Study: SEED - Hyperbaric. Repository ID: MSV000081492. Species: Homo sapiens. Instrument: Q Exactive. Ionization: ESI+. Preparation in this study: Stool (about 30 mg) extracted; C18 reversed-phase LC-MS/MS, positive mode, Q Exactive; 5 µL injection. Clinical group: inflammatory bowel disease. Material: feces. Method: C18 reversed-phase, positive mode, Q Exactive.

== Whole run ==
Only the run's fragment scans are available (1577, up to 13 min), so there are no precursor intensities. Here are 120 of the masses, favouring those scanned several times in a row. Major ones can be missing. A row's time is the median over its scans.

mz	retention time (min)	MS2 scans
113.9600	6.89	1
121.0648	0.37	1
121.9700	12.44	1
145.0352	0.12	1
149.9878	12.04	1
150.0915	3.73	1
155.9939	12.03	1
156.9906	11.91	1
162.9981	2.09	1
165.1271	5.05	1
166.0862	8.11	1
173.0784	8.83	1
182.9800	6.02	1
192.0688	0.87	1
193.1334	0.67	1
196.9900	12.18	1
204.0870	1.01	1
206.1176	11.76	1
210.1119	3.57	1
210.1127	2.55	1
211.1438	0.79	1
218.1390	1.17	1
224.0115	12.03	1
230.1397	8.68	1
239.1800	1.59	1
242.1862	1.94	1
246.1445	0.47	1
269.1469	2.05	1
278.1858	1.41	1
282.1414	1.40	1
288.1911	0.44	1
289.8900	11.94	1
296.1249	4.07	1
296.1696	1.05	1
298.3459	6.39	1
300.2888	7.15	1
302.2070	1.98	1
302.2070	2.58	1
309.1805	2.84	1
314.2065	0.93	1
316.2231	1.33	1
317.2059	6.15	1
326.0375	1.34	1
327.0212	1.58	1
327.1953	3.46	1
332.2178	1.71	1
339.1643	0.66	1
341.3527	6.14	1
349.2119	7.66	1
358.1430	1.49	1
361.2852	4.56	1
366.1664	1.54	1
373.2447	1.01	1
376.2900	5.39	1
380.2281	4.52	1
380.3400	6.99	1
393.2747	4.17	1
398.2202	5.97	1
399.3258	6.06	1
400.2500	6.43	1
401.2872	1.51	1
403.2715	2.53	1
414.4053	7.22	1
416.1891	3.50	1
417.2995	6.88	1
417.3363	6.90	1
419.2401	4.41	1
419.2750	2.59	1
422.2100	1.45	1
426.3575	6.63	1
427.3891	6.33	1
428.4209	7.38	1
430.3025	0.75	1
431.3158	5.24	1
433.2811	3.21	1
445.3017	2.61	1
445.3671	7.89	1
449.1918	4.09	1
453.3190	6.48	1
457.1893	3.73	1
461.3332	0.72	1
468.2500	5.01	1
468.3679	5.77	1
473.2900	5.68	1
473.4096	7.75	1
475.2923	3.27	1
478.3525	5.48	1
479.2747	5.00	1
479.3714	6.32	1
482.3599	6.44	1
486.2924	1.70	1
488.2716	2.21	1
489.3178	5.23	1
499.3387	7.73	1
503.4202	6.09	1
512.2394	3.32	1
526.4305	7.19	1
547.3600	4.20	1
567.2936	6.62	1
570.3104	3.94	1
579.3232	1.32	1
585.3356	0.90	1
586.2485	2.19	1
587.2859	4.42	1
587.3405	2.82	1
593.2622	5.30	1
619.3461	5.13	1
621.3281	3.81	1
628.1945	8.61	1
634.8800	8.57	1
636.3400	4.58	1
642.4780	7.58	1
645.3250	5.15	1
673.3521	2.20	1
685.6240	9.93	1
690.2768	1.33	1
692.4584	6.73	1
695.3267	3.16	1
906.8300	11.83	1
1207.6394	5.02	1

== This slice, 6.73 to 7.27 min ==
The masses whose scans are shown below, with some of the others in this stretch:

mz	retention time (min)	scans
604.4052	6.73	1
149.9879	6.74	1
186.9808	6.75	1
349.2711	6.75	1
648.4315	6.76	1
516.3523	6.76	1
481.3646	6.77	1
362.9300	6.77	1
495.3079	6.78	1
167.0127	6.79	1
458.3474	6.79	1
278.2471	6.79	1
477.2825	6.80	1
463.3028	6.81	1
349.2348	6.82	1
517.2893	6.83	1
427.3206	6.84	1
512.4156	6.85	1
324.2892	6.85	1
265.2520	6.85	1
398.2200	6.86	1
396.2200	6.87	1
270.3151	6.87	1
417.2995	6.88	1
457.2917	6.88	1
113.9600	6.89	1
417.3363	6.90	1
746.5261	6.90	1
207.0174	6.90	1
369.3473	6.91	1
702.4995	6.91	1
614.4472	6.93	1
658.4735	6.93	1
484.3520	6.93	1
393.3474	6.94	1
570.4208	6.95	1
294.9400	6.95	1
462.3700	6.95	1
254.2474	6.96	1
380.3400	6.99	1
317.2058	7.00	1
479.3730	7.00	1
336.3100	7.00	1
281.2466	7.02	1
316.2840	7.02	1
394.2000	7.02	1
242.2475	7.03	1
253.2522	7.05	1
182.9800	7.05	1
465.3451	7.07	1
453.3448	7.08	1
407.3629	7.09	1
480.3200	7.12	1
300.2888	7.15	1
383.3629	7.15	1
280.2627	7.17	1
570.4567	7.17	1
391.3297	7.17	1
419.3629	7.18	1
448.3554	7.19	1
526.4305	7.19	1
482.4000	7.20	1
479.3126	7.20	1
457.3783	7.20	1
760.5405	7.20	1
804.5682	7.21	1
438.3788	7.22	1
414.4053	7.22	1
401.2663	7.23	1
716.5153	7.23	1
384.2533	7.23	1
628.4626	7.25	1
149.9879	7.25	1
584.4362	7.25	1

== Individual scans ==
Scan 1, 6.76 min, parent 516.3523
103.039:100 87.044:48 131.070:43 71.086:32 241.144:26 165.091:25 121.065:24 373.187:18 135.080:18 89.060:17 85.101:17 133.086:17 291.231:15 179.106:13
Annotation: Tentatively CCCCCCCCCc1ccc(OCCOCCOCCOCCOCCOCC(=O)O)cc1 or a related isomer (C27H46O8, [M+NH4]+). Estimated probability 0.52.
Structure candidates for C27H46O8 [M+NH4]+, most likely first: CCCCCCCCCc1ccc(OCCOCCOCCOCCOCCOCC(=O)O)cc1: 42%; CCC(C)CCC(CC)c1ccc(OCCOCCOCCOCCOCCOCC(=O)O)cc1: 8%; not listed: 50%
Peaks: 71.086: C5H11+; 85.101: C6H13+; 87.044: C4H7O2+; 103.039: C4H7O3+; 121.065: C8H9O+; 131.070: C6H11O3+; 135.080: C9H11O+; 165.091: C10H13O2+; 179.106: C11H15O2+; 241.144: C13H21O4+; 291.231: C19H31O2+; 373.187: C18H29O8+

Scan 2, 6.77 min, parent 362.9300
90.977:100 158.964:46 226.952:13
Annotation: Likely salt cluster ion. Estimated probability 0.97.

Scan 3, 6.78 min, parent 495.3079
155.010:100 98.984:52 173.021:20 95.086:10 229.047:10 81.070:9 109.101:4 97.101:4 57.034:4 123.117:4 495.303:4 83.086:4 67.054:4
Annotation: Likely formula C24H47O8P ([M+H]+, ion C24H48O8P+). Estimated probability 0.99.
Peaks: 57.034: C3H5O+; 81.070: C6H9+; 95.086: C7H11+; 97.101: C7H13+; 98.984: H4O4P+; 109.101: C8H13+; 155.010: C3H8O5P+; 173.021: C3H10O6P+; 229.047: C6H14O7P+; 495.303: C24H48O8P+ (precursor)

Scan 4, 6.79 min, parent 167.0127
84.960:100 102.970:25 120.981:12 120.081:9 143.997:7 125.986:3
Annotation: Likely inorganic or metal-containing ion. Estimated probability 0.80.

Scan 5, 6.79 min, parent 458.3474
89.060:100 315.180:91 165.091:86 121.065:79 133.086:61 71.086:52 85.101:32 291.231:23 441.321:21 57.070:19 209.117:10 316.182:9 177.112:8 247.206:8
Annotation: Likely formula C25H44O6 ([M+NH4]+, ion C25H48NO6+). Estimated probability 0.98.
Structure candidates for C25H44O6 [M+NH4]+, most likely first: CCCCCCC(C)(C)c1ccc(OCCOCCOCCOCCOCCO)cc1: 28%; CCCCCCCCCc1ccc(OCCOCCOCCOCCOCCO)cc1: 14%; not listed: 58%
Peaks: 57.070: C4H9+; 71.086: C5H11+; 85.101: C6H13+; 121.065: C8H9O+; 165.091: C10H13O2+; 209.117: C12H17O3+; 247.206: C17H27O+; 315.180: C16H27O6+; 441.321: C25H45O6+ (NH3 lost)

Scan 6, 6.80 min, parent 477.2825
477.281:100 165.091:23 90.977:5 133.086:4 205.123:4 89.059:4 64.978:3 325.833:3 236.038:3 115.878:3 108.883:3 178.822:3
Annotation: Tentatively CCCCCCCCCc1ccc(OCCOCCOCCOCCOCC(=O)O)cc1 or a related isomer (C25H42O7, [M+Na]+). Another ion of the same compound would help confirm this. Estimated probability 0.51.
Peaks: 165.091: C10H13O2+; 205.123: C13H17O2+; 477.281: C25H42NaO7+ (precursor)

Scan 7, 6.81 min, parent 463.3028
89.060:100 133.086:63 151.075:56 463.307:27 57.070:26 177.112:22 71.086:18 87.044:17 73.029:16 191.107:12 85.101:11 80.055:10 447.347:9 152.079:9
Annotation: Elutes with scan 5, and the two masses fit one molecule, C25H44O6, as [M+NH4]+ there and [M+Na]+ here. That would make the ion C25H44NaO6+.
Structure candidates for C25H44O6 [M+Na]+, most likely first: CCCCCCC(C)(C)c1ccc(OCCOCCOCCOCCOCCO)cc1: 38%; not listed: 62%
Peaks: 57.070: C4H9+; 71.086: C5H11+; 73.029: C3H5O2+; 85.101: C6H13+; 87.044: C4H7O2+; 151.075: C9H11O2+; 191.107: C12H15O2+; 463.307: C25H44NaO6+ (precursor)

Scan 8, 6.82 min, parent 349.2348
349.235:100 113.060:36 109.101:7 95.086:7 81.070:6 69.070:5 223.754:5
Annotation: Ion formula probably C19H34NaO4+. Another ion of the same compound would help confirm this. Estimated probability 0.81.
Peaks: 69.070: C5H9+; 81.070: C6H9+; 95.086: C7H11+; 109.101: C8H13+; 113.060: C6H9O2+; 349.235: C19H34NaO4+ (precursor)

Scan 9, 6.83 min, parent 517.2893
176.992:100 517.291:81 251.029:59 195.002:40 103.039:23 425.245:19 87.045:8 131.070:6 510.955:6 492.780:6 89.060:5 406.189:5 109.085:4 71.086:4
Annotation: Elutes with scan 3, and together they fit one molecule, C24H47O8P, as [M+H]+ there and [M+Na]+ here. A weak lead: LPG O-18:2, C24H47O8P, [M+Na]+. Estimated probability 0.64.
Peaks: 71.086: C5H11+; 87.045: C4H7O2+; 89.060: C4H9O2+; 103.039: C4H7O3+; 131.070: C6H11O3+; 176.992: C3H7NaO5P+; 195.002: C3H9NaO6P+; 251.029: C6H13NaO7P+; 425.245: C23H38O5P+; 517.291: C24H47NaO8P+ (precursor)

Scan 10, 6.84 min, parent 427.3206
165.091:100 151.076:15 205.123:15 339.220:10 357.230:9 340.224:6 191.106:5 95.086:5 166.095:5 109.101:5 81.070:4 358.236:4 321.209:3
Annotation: Ion formula probably C28H43O3+. This scan alone may not settle the call. Estimated probability 0.80.
Structure candidates for C28H42O3 [M+H]+, most likely first: 13'-Hydroxy-gamma-tocotrienol, CC(=CCCC(C)=CCCC(C)=CCCC1(C)CCc2cc(O)c(C)c(C)c2O1)CO: 21%; not listed: 79%
Peaks: 81.070: C6H9+; 95.086: C7H11+; 109.101: C8H13+; 151.076: C9H11O2+; 165.091: C10H13O2+; 191.106: C12H15O2+; 205.123: C13H17O2+

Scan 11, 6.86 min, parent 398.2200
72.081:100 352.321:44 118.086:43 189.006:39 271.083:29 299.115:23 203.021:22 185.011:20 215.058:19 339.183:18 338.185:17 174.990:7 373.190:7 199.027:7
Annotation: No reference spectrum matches. No formula scored well. Fragments with one fitting formula: 118.086 C5H12NO2+, 72.081 C4H10N+.

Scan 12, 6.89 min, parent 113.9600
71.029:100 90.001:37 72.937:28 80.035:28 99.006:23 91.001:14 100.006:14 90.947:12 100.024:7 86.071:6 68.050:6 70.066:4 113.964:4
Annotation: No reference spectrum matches. No formula scored well.

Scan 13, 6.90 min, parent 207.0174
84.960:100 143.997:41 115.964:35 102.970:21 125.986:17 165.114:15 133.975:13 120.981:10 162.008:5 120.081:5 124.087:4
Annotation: Likely inorganic or metal-containing ion. Estimated probability 0.80.

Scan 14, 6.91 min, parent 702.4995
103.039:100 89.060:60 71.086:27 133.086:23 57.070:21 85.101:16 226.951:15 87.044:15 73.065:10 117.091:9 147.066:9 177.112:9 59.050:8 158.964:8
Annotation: Tentatively CCCCCCCCCCCCOCCOCCOCCOCCOCCOCCOCCOCCOCCOCCOCC(=O)O or a related isomer (C34H68O13, [M+NH4]+). Estimated probability 0.54.
Peaks: 57.070: C4H9+; 59.050: C3H7O+; 71.086: C5H11+; 73.065: C4H9O+; 85.101: C6H13+; 87.044: C4H7O2+; 89.060: C4H9O2+; 103.039: C4H7O3+; 117.091: C6H13O2+; 133.086: C6H13O3+; 147.066: C6H11O4+; 177.112: C8H17O4+

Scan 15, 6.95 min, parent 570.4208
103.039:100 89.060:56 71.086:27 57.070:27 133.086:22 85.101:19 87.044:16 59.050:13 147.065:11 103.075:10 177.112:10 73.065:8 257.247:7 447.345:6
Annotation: Tentatively CCCCCCCCCCCCOCCOCCOCCOCCOCCOCCOCCOCC(=O)O or a related isomer (C28H56O10, [M+NH4]+). Estimated probability 0.55.
Peaks: 57.070: C4H9+; 59.050: C3H7O+; 71.086: C5H11+; 73.065: C4H9O+; 85.101: C6H13+; 87.044: C4H7O2+; 89.060: C4H9O2+; 103.039: C4H7O3+; 103.075: C5H11O2+; 133.086: C6H13O3+; 147.065: C6H11O4+; 177.112: C8H17O4+; 257.247: C16H33O2+

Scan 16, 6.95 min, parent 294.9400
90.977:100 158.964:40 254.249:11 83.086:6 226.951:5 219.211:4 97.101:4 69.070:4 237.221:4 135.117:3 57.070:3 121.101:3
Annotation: Likely salt cluster ion. Estimated probability 0.80.

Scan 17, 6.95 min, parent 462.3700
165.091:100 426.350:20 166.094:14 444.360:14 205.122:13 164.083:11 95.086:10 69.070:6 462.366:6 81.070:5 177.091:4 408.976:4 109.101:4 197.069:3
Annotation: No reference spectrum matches. Tentative formulas, best first: C25H53NO4P+ 0.86; C27H48N3O3+ 0.11. The first would be C25H52NO4P as [M+H]+. If C25H53NO4P+: fragment formulas: 444.360 C25H51NO3P+, 95.086 C7H11+, 81.070 C6H9+, 69.070 C5H9+. Losses from the precursor: H2O to 444.360, 2 H2O to 426.350.

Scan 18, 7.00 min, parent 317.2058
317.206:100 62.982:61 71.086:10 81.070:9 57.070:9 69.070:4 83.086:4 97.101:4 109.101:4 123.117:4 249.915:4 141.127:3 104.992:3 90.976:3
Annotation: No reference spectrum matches. No formula scored well. Fragments with one fitting formula: 123.117 C9H15+, 109.101 C8H13+, 97.101 C7H13+, 83.086 C6H11+, 81.070 C6H9+, 71.086 C5H11+, 69.070 C5H9+, 57.070 C4H9+.

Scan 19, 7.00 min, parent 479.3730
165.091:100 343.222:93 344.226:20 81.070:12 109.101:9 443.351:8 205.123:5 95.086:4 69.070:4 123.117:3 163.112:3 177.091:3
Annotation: Tentatively Cc1c(C)c2c(c(C)c1O)CCC(C)(CCCC(C)CCCC(C)(O)CCC(O)C(C)(C)O)O2 or a related isomer (C29H50O5, [M+H]+). Some main peaks are unassigned, so the spectrum may be mixed.

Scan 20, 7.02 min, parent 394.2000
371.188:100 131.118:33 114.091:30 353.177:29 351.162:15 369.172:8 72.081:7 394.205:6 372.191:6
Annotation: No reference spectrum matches. No formula scored well. Fragments with one fitting formula: 131.118 C6H15N2O+, 114.091 C6H12NO+, 72.081 C4H10N+.

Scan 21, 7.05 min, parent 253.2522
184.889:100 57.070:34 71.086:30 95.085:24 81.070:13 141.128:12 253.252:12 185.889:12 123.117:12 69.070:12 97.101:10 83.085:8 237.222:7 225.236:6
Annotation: Ion formula probably C17H33O+. Estimated probability 0.79.
Peaks: 57.070: C4H9+; 69.070: C5H9+; 71.086: C5H11+; 81.070: C6H9+; 83.085: C6H11+; 95.085: C7H11+; 97.101: C7H13+; 123.117: C9H15+; 141.128: C9H17O+; 237.222: C16H29O+ (CH4 lost); 253.252: C17H33O+ (precursor)

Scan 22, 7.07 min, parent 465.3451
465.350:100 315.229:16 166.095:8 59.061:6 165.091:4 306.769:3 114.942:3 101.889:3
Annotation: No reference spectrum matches. Tentative formulas, best first: C23H50N2O5P+ 0.39. Fragments with one fitting formula: 59.061 C2H7N2+.

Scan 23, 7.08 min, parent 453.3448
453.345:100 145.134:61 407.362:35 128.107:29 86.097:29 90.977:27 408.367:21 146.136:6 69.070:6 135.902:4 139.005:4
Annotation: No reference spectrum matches. No formula scored well. Fragments with one fitting formula: 145.134 C7H17N2O+, 128.107 C7H14NO+, 86.097 C5H12N+, 69.070 C5H9+. Often a marker: 86.097 (leucine or isoleucine immonium); isomers are possible.

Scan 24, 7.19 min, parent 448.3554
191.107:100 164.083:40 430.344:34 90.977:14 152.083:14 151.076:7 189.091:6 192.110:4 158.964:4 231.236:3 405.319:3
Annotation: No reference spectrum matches. Tentative formulas, best first: C24H51NO4P+ 0.37. Losses from the precursor: H2O to 430.344.

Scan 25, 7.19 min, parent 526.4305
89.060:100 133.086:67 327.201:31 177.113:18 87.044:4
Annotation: Likely formula C27H56O8 ([M+NH4]+, ion C27H60NO8+). Estimated probability 0.99. Likely class: Organooxygen compounds.
Structure candidates for C27H56O8 [M+NH4]+, most likely first: CCCCCCCCCCCCCOCCOCCOCCOCCOCCOCCOCCO: 19%; CCCCCCCCCCCC(C)OCCOCCOCCOCCOCCOCCOCCO (in silico): 10%; not listed: 71%
Peaks: 327.201: C14H31O8+

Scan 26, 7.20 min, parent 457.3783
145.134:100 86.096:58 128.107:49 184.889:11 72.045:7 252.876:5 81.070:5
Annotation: Ion formula probably C29H49N2O2+. Estimated probability 0.89.
Peaks: 72.045: C3H6NO+; 81.070: C6H9+; 86.096: C5H12N+; 128.107: C7H14NO+; 145.134: C7H17N2O+

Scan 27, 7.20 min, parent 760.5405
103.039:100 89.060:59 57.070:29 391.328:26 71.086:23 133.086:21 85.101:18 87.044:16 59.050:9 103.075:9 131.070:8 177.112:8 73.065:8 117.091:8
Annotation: The ion is C37H78NO14+. Estimated probability 0.99.
Peaks: 57.070: C4H9+; 59.050: C3H7O+; 71.086: C5H11+; 73.065: C4H9O+; 85.101: C6H13+; 87.044: C4H7O2+; 89.060: C4H9O2+; 103.039: C4H7O3+; 103.075: C5H11O2+; 117.091: C6H13O2+; 131.070: C6H11O3+; 133.086: C6H13O3+; 177.112: C8H17O4+

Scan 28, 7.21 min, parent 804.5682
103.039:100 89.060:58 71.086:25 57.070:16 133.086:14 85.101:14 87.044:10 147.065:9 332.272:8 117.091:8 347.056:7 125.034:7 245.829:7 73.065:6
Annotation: Likely formula C39H78O15 ([M+NH4]+, ion C39H82NO15+). Estimated probability 0.96.
Structure candidates for C39H78O15 [M+NH4]+, most likely first: CCCCCCCCCCCCCOCCOCCOCCOCCOCCOCCOCCOCCOCCOCCOCCOCCOCC(=O)O: 44%; CCCCCCCCCCCCCOC(=O)COCCOCCOCCOCCOCCOCCOCCOCCOCCOCCOCCOCCO (in silico): 3%; CCCCCCCCCCCCOCCOCCOCCOCCOCCOCCOCCOCCOCCOCCOCCOCCOCC(=O)OC: 3%; not listed: 50%
Peaks: 57.070: C4H9+; 71.086: C5H11+; 73.065: C4H9O+; 85.101: C6H13+; 87.044: C4H7O2+; 89.060: C4H9O2+; 103.039: C4H7O3+; 117.091: C6H13O2+; 133.086: C6H13O3+; 147.065: C6H11O4+

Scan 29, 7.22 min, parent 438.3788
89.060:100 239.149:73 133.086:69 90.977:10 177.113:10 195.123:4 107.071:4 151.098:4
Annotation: Likely formula C23H48O6 ([M+NH4]+, ion C23H52NO6+). Estimated probability 0.90.
Structure candidates for C23H48O6 [M+NH4]+, most likely first: 2-[2-[2-[2-(2-tridecoxyethoxy)ethoxy]ethoxy]ethoxy]ethanol, CCCCCCCCCCCCCOCCOCCOCCOCCOCCO: 13%; CCCCCCCCCCCC(C)OCCOCCOCCOCCOCCO (in silico): 8%; CCCCCCCC(CCCCC)OCCOCCOCCOCCOCCO: 3%; not listed: 76%
Peaks: 239.149: C10H23O6+

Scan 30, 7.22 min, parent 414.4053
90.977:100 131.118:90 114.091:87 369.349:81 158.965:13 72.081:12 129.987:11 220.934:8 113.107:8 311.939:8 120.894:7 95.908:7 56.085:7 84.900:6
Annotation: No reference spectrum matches. No formula scored well. Losses from the precursor: C2H7N to 369.349. Fragments with one fitting formula: 114.091 C6H12NO+, 113.107 C6H13N2+, 72.081 C4H10N+.

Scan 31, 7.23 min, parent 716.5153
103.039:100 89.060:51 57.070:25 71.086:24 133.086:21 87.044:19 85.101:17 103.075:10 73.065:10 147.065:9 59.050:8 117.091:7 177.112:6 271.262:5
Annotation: Tentatively CCCCCCCCCCCCCOCCOCCOCCOCCOCCOCCOCCOCCOCCOCCOCC(=O)O or a related isomer (C35H70O13, [M+NH4]+). Estimated probability 0.59.
Peaks: 57.070: C4H9+; 59.050: C3H7O+; 71.086: C5H11+; 73.065: C4H9O+; 85.101: C6H13+; 87.044: C4H7O2+; 89.060: C4H9O2+; 103.039: C4H7O3+; 103.075: C5H11O2+; 117.091: C6H13O2+; 133.086: C6H13O3+; 147.065: C6H11O4+; 177.112: C8H17O4+; 271.262: C17H35O2+

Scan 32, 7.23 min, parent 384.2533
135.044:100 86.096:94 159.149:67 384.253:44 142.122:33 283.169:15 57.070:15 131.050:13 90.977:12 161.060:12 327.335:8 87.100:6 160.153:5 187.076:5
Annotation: [M+H]+ of C24H33NO3: guineensine, CC(C)CNC(=O)C=CC=CCCCCCCC=Cc1ccc2c(c1)OCO2, or an isomer much like it. Estimated probability 0.93.
Structure candidates for C24H33NO3 [M+H]+, most likely first: guineensine, CC(C)CNC(=O)C=CC=CCCCCCCC=Cc1ccc2c(c1)OCO2: 44%; CCC(C)NC(=O)C=CC=CCCCCCCC=Cc1ccc2c(c1)OCO2: 8%; not listed: 48%
Peaks: 57.070: C4H9+; 86.096: C5H12N+; 131.050: C9H7O+; 135.044: C8H7O2+; 142.122: C8H16NO+; 161.060: C10H9O2+; 187.076: C12H11O2+; 283.169: C19H23O2+; 384.253: C24H34NO3+ (precursor)

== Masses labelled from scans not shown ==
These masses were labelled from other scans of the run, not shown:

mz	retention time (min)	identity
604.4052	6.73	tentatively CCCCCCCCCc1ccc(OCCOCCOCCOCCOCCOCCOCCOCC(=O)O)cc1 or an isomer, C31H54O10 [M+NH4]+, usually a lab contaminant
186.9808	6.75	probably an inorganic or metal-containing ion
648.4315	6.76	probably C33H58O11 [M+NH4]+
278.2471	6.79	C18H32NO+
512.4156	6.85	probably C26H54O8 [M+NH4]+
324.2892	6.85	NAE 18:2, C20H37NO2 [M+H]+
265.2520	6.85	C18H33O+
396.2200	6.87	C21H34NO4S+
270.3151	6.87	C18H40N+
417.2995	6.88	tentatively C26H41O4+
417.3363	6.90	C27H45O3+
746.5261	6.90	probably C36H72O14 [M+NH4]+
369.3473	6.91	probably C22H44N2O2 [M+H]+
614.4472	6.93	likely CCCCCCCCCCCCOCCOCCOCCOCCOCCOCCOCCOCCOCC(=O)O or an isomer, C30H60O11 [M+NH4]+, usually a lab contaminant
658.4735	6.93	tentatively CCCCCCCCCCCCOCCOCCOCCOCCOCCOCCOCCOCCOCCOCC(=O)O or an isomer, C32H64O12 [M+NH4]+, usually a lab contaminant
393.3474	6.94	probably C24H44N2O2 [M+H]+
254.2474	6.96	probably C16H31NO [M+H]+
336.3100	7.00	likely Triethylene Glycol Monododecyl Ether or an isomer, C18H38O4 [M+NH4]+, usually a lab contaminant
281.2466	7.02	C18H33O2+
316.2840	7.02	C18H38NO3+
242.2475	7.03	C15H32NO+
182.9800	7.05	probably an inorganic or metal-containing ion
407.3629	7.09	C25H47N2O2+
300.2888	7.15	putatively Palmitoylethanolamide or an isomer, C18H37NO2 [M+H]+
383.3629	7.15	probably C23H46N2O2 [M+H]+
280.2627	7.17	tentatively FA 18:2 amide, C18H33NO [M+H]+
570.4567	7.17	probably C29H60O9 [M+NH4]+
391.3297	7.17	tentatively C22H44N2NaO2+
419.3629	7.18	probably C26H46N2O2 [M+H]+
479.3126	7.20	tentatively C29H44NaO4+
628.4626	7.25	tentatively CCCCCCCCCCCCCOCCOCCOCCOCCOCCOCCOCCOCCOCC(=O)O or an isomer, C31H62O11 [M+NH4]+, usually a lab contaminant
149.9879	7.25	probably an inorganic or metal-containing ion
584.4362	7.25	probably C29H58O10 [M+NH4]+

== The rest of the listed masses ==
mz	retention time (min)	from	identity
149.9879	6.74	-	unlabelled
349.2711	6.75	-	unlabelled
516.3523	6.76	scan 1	tentatively CCCCCCCCCc1ccc(OCCOCCOCCOCCOCCOCC(=O)O)cc1 or an isomer, C27H46O8 [M+NH4]+, usually a lab contaminant
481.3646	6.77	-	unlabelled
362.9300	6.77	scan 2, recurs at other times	probably a salt cluster ion (perhaps background, or a peak's tail)
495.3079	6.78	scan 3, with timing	probably [M+H]+ of the molecule that gives 517.2893 (tentatively LPG O-18:2)
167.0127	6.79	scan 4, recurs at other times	probably an inorganic or metal-containing ion (perhaps background, or a peak's tail)
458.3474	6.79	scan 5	probably C25H44O6 [M+NH4]+
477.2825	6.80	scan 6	tentatively CCCCCCCCCc1ccc(OCCOCCOCCOCCOCC(=O)O)cc1 or an isomer, C25H42O7 [M+Na]+, usually a lab contaminant
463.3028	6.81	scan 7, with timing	probably [M+Na]+ of the molecule that gives 458.3474 (C25H44O6)
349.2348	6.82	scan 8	tentatively C19H34NaO4+
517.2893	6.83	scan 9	tentatively LPG O-18:2, C24H47O8P [M+Na]+
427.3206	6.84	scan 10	tentatively C28H43O3+
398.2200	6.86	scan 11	unlabelled
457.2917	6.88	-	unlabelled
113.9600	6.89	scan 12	unlabelled
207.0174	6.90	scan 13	probably an inorganic or metal-containing ion
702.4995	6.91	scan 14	tentatively CCCCCCCCCCCCOCCOCCOCCOCCOCCOCCOCCOCCOCCOCCOCC(=O)O or an isomer, C34H68O13 [M+NH4]+, usually a lab contaminant
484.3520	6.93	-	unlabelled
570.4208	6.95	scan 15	tentatively CCCCCCCCCCCCOCCOCCOCCOCCOCCOCCOCCOCC(=O)O or an isomer, C28H56O10 [M+NH4]+, usually a lab contaminant
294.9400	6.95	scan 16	probably a salt cluster ion
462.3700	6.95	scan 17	unlabelled
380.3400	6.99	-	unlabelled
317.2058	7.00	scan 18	unlabelled
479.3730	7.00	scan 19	tentatively Cc1c(C)c2c(c(C)c1O)CCC(C)(CCCC(C)CCCC(C)(O)CCC(O)C(C)(C)O)O2 or an isomer, C29H50O5 [M+H]+ (the spectrum may be mixed)
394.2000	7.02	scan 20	unlabelled
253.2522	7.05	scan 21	tentatively C17H33O+
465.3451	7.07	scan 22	unlabelled
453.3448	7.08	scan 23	unlabelled
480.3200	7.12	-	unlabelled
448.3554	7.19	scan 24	unlabelled
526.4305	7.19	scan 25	probably C27H56O8 [M+NH4]+
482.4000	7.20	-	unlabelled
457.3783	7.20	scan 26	tentatively C29H49N2O2+
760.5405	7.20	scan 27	C37H78NO14+
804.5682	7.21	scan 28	probably C39H78O15 [M+NH4]+
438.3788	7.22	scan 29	probably C23H48O6 [M+NH4]+
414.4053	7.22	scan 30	unlabelled
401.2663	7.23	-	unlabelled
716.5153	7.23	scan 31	tentatively CCCCCCCCCCCCCOCCOCCOCCOCCOCCOCCOCCOCCOCCOCCOCC(=O)O or an isomer, C35H70O13 [M+NH4]+, usually a lab contaminant
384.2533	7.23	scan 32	guineensine or an isomer, C24H33NO3 [M+H]+

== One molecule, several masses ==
- At 6.79 min, 2 masses probably come from one molecule, C25H44O6: 458.3474 [M+NH4]+ and 463.3028 [M+Na]+.
- At 6.83 min, 2 masses probably come from one molecule, tentatively LPG O-18:2 (C24H47O8P): 517.2893 [M+Na]+ and 495.3079 [M+H]+.